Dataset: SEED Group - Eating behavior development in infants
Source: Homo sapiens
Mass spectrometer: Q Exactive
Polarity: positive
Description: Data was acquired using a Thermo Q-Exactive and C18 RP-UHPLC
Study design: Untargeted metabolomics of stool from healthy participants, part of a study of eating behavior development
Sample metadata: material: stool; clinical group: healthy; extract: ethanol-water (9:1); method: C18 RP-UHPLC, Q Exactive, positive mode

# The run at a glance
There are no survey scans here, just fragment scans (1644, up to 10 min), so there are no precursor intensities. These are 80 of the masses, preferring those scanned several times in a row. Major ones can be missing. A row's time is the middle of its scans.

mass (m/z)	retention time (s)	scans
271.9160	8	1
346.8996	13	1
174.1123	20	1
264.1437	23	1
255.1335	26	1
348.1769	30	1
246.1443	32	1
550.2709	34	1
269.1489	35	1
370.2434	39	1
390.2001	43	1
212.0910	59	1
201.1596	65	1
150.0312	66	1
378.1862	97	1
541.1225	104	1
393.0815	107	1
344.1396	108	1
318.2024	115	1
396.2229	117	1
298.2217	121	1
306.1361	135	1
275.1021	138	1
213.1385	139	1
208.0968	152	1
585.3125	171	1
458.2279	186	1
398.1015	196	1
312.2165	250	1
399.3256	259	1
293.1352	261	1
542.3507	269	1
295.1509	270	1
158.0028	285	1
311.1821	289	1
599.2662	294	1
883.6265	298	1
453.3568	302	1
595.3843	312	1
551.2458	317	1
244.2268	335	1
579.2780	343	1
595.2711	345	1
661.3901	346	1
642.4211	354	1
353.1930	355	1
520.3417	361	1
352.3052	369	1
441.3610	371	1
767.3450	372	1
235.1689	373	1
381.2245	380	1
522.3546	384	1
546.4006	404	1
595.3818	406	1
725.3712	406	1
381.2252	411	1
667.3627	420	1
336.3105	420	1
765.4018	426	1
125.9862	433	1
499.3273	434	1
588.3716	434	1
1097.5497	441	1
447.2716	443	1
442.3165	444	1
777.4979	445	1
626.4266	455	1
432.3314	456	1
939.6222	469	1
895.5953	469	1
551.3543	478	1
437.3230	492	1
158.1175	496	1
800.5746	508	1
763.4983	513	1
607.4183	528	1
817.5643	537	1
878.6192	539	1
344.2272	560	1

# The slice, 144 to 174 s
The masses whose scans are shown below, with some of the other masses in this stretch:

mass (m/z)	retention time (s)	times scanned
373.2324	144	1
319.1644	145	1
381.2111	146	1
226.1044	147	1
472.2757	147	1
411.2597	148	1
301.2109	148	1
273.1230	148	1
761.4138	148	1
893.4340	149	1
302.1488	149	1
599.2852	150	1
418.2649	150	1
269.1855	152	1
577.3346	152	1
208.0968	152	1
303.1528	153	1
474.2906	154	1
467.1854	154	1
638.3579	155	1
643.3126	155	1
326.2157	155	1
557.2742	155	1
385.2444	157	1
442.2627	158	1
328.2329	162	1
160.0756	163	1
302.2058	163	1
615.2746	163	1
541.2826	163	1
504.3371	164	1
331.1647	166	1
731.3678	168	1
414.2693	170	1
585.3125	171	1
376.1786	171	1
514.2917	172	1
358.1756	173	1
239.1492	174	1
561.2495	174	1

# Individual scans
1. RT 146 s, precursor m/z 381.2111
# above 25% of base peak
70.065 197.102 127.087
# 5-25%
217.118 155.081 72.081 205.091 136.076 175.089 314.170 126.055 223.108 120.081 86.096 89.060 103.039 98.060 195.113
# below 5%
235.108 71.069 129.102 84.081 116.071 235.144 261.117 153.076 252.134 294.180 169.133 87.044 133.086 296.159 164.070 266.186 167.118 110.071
C16H30N4NaO5+; most likely C16H30N4O5 as [M+Na]+. No structure assigned. Another ion of the same compound would help confirm this.
Peak formulas, by exact mass:
  70.065: C4H8N+
  72.081: C4H10N+
  86.096: C5H12N+
  89.060: C4H9O2+
  98.060: C5H8NO+
  103.039: C4H7O3+
  120.081: C8H10N+
  126.055: C6H8NO2+
  127.087: C6H11N2O+
  136.076: C8H10NO+
  155.081: C7H11N2O2+
  195.113: C10H15N2O2+
  205.091: C4H14N4NaO4+
  217.118: C9H17N2O4+
  223.108: C11H15N2O3+

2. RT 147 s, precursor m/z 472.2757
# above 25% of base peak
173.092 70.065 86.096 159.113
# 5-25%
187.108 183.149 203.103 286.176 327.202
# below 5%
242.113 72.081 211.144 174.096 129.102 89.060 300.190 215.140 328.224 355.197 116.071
C21H38N5O7+; most likely C21H37N5O7 as [M+H]+. No structure assigned.
Peak formulas, by exact mass:
  70.065: C4H8N+
  72.081: C4H10N+
  86.096: C5H12N+
  159.113: C7H15N2O2+
  173.092: C7H13N2O3+
  183.149: C10H19N2O+
  187.108: C8H15N2O3+
  203.103: C8H15N2O4+
  211.144: C11H19N2O2+
  242.113: C10H16N3O4+
  286.176: C13H24N3O4+
  327.202: C15H27N4O4+

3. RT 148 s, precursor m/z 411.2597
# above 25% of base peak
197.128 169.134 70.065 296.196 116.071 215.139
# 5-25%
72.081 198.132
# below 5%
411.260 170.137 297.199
C20H35N4O5+; most likely C20H34N4O5 as [M+H]+. No structure assigned. Likely class: Polypeptides.
Ranked candidates for C20H34N4O5 [M+H]+:
  CC(C)C(N)C(=O)N1CCCC1C(=O)NC(C(=O)N1CCCC1C(=O)O)C(C)C (in silico) (0.21)
  Pro-Val-Val-Pro, CC(C)C(NC(=O)C1CCCN1)C(=O)NC(C(=O)N1CCCC1C(=O)O)C(C)C (0.04)
  none of these (0.75)
Peak formulas, by exact mass:
  70.065: C4H8N+
  72.081: C4H10N+
  116.071: C5H10NO2+
  169.134: C9H17N2O+
  197.128: C10H17N2O2+
  215.139: C10H19N2O3+
  296.196: C15H26N3O3+
  411.260: C20H35N4O5+ (precursor)

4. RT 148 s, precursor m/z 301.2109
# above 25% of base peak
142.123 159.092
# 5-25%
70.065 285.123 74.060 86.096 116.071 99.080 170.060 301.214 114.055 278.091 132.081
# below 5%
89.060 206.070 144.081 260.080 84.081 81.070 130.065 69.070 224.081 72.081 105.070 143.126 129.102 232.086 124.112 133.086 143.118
C15H29N2O4+; most likely C15H28N2O4 as [M+H]+. No structure assigned. Likely class: Carboxylic acids and derivatives.
Peak formulas, by exact mass:
  70.065: C4H8N+
  74.060: C3H8NO+
  86.096: C5H12N+
  99.080: C6H11O+
  114.055: C5H8NO2+
  116.071: C5H10NO2+
  132.081: C9H10N+
  142.123: C8H16NO+
  144.081: C10H10N+
  159.092: C10H11N2+
  301.214: C15H29N2O4+ (precursor)

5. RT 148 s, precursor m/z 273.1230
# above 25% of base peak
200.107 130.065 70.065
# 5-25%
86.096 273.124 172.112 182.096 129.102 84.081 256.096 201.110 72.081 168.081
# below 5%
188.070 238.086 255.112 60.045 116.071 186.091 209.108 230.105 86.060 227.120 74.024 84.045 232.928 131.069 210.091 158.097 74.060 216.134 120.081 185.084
C15H17N2O3+; most likely C15H16N2O3 as [M+H]+. No structure assigned.
Peak formulas, by exact mass:
  70.065: C4H8N+
  72.081: C4H10N+
  84.081: C5H10N+
  86.096: C5H12N+
  130.065: C9H8N+
  168.081: C12H10N+
  172.112: C12H14N+
  182.096: C13H12N+ (loss of C2H5NO3)
  188.070: C11H10NO2+ (loss of C4H7NO)
  200.107: C13H14NO+ (loss of C2H3NO2)
  238.086: C15H12NO2+ (loss of H2O + NH3)
  255.112: C15H15N2O2+ (loss of H2O)
  256.096: C15H14NO3+ (loss of NH3)
  273.124: C15H17N2O3+ (precursor)

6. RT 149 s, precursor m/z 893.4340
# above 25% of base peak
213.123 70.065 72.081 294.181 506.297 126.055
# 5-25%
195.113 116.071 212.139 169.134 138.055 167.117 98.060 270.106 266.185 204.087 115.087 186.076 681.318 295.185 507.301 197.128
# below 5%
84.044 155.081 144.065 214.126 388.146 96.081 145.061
Low-mass fragments fit 169.134 C9H17N2O+, 138.055 C7H8NO2+, 126.055 C6H8NO2+, 116.071 C5H10NO2+, 115.087 C5H11N2O+, 98.060 C5H8NO+, 72.081 C4H10N+, 70.065 C4H8N+. No confident formula. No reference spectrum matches.

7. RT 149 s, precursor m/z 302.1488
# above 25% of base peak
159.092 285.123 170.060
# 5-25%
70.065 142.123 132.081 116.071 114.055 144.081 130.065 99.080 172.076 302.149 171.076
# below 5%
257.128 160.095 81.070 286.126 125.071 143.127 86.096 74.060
[M+H]+ of C16H19N3O3. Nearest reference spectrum trp-pro, NC(Cc1c[nH]c2ccccc12)C(=O)N1CCCC1C(=O)O; the fit is partial, so an isomer is as likely. Compound class: Organic acids and derivatives / Carboxylic acids and derivatives.
Peak formulas, by exact mass:
  132.081: C9H10N+
  144.081: C10H10N+
  159.092: C10H11N2+
  170.060: C11H8NO+
  257.128: C15H17N2O2+ (loss of CH3NO)
  285.123: C16H17N2O3+ (loss of NH3)
  302.149: C16H20N3O3+ (precursor)

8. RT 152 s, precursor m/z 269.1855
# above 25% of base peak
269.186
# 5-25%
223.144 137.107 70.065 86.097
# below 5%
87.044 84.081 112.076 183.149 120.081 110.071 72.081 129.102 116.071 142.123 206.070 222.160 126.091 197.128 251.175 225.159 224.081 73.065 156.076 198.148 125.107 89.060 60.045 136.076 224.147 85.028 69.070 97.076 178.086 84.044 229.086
Best ion formula, uncertain: C14H25N2O3+.
Peak formulas, by exact mass:
  60.045: C2H6NO+
  69.070: C5H9+
  70.065: C4H8N+
  72.081: C4H10N+
  73.065: C4H9O+
  84.081: C5H10N+
  85.028: C4H5O2+
  86.097: C5H12N+
  87.044: C4H7O2+
  97.076: C5H9N2+
  112.076: C6H10NO+
  116.071: C5H10NO2+
  120.081: C8H10N+
  125.107: C7H13N2+
  126.091: C7H12NO+
  129.102: C6H13N2O+
  136.076: C8H10NO+
  137.107: C8H13N2+
  142.123: C8H16NO+
  183.149: C10H19N2O+ (loss of C4H6O2)
  197.128: C10H17N2O2+ (loss of C4H8O)
  198.148: C11H20NO2+ (loss of C3H5NO)
  223.144: C12H19N2O2+ (loss of C2H6O)
  225.159: C12H21N2O2+ (loss of C2H4O)
  251.175: C14H23N2O2+ (loss of H2O)
  269.186: C14H25N2O3+ (precursor)

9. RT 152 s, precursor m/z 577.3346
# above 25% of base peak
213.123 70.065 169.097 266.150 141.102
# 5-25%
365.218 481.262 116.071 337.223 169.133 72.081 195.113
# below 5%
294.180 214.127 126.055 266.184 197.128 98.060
C28H45N6O7+; most likely C28H44N6O7 as [M+H]+. No structure assigned. Likely class: Polypeptides.
Ranked candidates for C28H44N6O7 [M+H]+:
  CC(N)C(=O)N1CCCC1C(=O)N1CCCC1C(=O)NC(C(=O)N1CCCC1C(=O)N1CCCC1C(=O)O)C(C)C (in silico) (0.19)
  none of these (0.81)
Peak formulas, by exact mass:
  70.065: C4H8N+
  72.081: C4H10N+
  116.071: C5H10NO2+
  126.055: C6H8NO2+
  141.102: C7H13N2O+
  169.097: C8H13N2O2+
  169.133: C9H17N2O+
  195.113: C10H15N2O2+
  213.123: C10H17N2O3+
  266.150: C13H20N3O3+
  294.180: C15H24N3O3+
  365.218: C18H29N4O4+

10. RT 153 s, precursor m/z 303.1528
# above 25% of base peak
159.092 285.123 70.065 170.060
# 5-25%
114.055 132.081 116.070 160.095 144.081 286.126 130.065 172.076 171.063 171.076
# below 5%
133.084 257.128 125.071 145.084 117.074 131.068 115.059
[M+H]+ of C16H19N3O3; probably trp-pro, NC(Cc1c[nH]c2ccccc12)C(=O)N1CCCC1C(=O)O or a near isomer. Likely class: Carboxylic acids and derivatives. What was isolated is the M+1 isotope of that ion.

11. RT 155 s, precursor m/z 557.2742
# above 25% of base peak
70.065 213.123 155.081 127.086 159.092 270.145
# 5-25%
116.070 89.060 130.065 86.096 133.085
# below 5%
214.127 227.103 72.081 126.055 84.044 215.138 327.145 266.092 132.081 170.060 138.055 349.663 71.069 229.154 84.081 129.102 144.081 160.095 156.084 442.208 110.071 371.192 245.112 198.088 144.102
C27H37N6O7+; most likely C27H36N6O7 as [M+H]+. No structure assigned. Likely class: Polypeptides.
Ranked candidates for C27H36N6O7 [M+H]+:
  CC(O)C(NC(=O)C(N)Cc1c[nH]c2ccccc12)C(=O)NCC(=O)N1CCCC1C(=O)N1CCCC1C(=O)O (in silico) (0.22)
  none of these (0.78)
Peak formulas, by exact mass:
  70.065: C4H8N+
  72.081: C4H10N+
  86.096: C5H12N+
  116.070: C5H10NO2+
  127.086: C6H11N2O+
  130.065: C9H8N+
  155.081: C7H11N2O2+
  159.092: C10H11N2+
  213.123: C10H17N2O3+
  270.145: C12H20N3O4+

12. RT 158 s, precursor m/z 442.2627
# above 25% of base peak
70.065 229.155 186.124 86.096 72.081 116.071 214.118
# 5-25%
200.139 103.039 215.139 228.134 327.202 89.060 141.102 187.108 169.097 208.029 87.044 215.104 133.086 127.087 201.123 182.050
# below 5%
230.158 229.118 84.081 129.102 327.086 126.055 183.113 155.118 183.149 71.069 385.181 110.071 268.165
Low-mass fragments fit 169.097 C8H13N2O2+, 141.102 C7H13N2O+, 127.087 C6H11N2O+, 116.071 C5H10NO2+, 103.039 C4H7O3+, 89.060 C4H9O2+, 87.044 C4H7O2+, 86.096 C5H12N+, 72.081 C4H10N+, 70.065 C4H8N+. No confident formula. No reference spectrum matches.

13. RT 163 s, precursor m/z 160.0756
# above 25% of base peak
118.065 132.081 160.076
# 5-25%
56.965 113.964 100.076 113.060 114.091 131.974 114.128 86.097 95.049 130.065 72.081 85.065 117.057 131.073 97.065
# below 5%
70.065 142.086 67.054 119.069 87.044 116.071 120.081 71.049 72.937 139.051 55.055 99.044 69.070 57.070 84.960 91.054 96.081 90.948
Composition C10H10NO+; not identified further. Likely class: Indoles and derivatives. May be an in-source fragment.
Peak formulas, by exact mass:
  67.054: C5H7+ (loss of C5H3NO)
  95.049: C6H7O+ (loss of C4H3N)
  118.065: C8H8N+ (loss of C2H2O)
  130.065: C9H8N+ (loss of CH2O)
  132.081: C9H10N+ (loss of CO)
  160.076: C10H10NO+ (precursor)

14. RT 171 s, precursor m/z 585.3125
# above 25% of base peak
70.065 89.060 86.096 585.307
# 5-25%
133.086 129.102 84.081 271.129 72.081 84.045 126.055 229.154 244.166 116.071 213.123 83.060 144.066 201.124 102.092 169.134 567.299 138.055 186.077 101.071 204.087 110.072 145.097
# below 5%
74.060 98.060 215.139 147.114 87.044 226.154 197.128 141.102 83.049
Low-mass fragments fit 169.134 C9H17N2O+, 145.097 C6H13N2O2+, 144.066 C6H10NO3+, 138.055 C7H8NO2+, 126.055 C6H8NO2+, 116.071 C5H10NO2+, 110.072 C5H8N3+, 102.092 C5H12NO+, 101.071 C4H9N2O+, 89.060 C4H9O2+, 86.096 C5H12N+, 84.081 C5H10N+, 84.045 C4H6NO+, 83.060 C4H7N2+, 72.081 C4H10N+, 70.065 C4H8N+. Ranked ion formulas (unconfirmed): C27H45N4O10+, score 0.32. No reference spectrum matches.

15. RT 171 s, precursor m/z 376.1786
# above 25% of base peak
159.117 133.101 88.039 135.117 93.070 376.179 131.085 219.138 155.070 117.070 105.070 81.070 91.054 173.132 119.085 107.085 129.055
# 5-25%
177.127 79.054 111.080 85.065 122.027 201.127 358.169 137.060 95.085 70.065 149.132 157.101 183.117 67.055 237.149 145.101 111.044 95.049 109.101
Best ion formula, uncertain: C17H30NO6S+.
Peak formulas, by exact mass:
  67.055: C5H7+
  70.065: C4H8N+
  79.054: C6H7+
  81.070: C6H9+
  85.065: C5H9O+
  88.039: C3H6NO2+
  91.054: C7H7+
  93.070: C7H9+
  95.049: C6H7O+
  95.085: C7H11+
  105.070: C8H9+
  107.085: C8H11+
  109.101: C8H13+
  111.044: C6H7O2+
  111.080: C7H11O+
  117.070: C9H9+
  119.085: C9H11+
  122.027: C3H8NO2S+
  129.055: C6H9O3+
  131.085: C10H11+
  135.117: C10H15+
  137.060: C8H9O2+
  145.101: C11H13+
  149.132: C11H17+
  155.070: C8H11O3+
  157.101: C12H13+
  159.117: C12H15+
  173.132: C13H17+
  177.127: C12H17O+
  183.117: C14H15+
  201.127: C14H17O+
  219.138: C14H19O2+
  237.149: C14H21O3+
  358.169: C17H28NO5S+ (loss of H2O)
  376.179: C17H30NO6S+ (precursor)

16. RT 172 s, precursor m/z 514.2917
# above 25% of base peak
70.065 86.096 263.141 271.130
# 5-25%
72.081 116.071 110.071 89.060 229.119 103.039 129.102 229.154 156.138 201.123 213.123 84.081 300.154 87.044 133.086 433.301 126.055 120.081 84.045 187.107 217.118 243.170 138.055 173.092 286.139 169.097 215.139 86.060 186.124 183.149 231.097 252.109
Low-mass fragments fit 173.092 C7H13N2O3+, 169.097 C8H13N2O2+, 156.138 C9H18NO+, 138.055 C7H8NO2+, 129.102 C6H13N2O+, 126.055 C6H8NO2+, 120.081 C8H10N+, 116.071 C5H10NO2+, 110.071 C5H8N3+, 103.039 C4H7O3+, 89.060 C4H9O2+, 87.044 C4H7O2+, 86.096 C5H12N+, 86.060 C4H8NO+, 84.081 C5H10N+, 84.045 C4H6NO+, 72.081 C4H10N+, 70.065 C4H8N+. No confident formula. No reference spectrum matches.

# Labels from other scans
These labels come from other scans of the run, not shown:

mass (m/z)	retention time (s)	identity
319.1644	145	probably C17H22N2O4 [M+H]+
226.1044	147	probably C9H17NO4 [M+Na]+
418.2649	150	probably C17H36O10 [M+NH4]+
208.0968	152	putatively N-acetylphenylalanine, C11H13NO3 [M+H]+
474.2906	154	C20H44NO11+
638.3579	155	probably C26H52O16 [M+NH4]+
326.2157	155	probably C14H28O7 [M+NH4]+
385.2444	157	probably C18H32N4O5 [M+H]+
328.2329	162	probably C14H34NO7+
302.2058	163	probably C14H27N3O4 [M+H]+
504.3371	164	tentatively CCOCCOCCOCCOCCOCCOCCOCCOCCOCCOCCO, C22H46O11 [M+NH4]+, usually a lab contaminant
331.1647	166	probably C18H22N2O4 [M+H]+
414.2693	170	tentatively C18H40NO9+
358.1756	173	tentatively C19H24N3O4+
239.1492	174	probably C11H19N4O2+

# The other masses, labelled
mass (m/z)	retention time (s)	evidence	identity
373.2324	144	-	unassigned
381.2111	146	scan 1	probably C16H30N4O5 [M+Na]+
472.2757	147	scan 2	probably C21H37N5O7 [M+H]+
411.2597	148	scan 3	probably C20H34N4O5 [M+H]+
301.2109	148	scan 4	probably C15H28N2O4 [M+H]+
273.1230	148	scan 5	probably C15H16N2O3 [M+H]+
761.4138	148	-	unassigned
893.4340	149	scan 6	unassigned
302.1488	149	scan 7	tentatively trp-pro or an isomer, C16H19N3O3 [M+H]+
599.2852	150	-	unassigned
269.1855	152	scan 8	tentatively C14H25N2O3+
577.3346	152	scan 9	probably C28H44N6O7 [M+H]+
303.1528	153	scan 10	perhaps an isotope peak of C16H20N3O3+
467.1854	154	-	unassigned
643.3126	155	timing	probably [M+Na]+ of the molecule that gives 638.3579 (C26H52O16)
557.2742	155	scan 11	probably C27H36N6O7 [M+H]+
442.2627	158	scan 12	unassigned
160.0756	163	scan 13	C10H10NO+
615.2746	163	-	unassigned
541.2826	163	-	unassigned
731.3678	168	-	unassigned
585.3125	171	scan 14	unassigned
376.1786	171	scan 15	tentatively C17H30NO6S+
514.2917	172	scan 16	unassigned
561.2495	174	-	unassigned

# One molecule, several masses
- At 155 s, 2 masses probably come from one molecule, C26H52O16: 638.3579 [M+NH4]+ and 643.3126 [M+Na]+.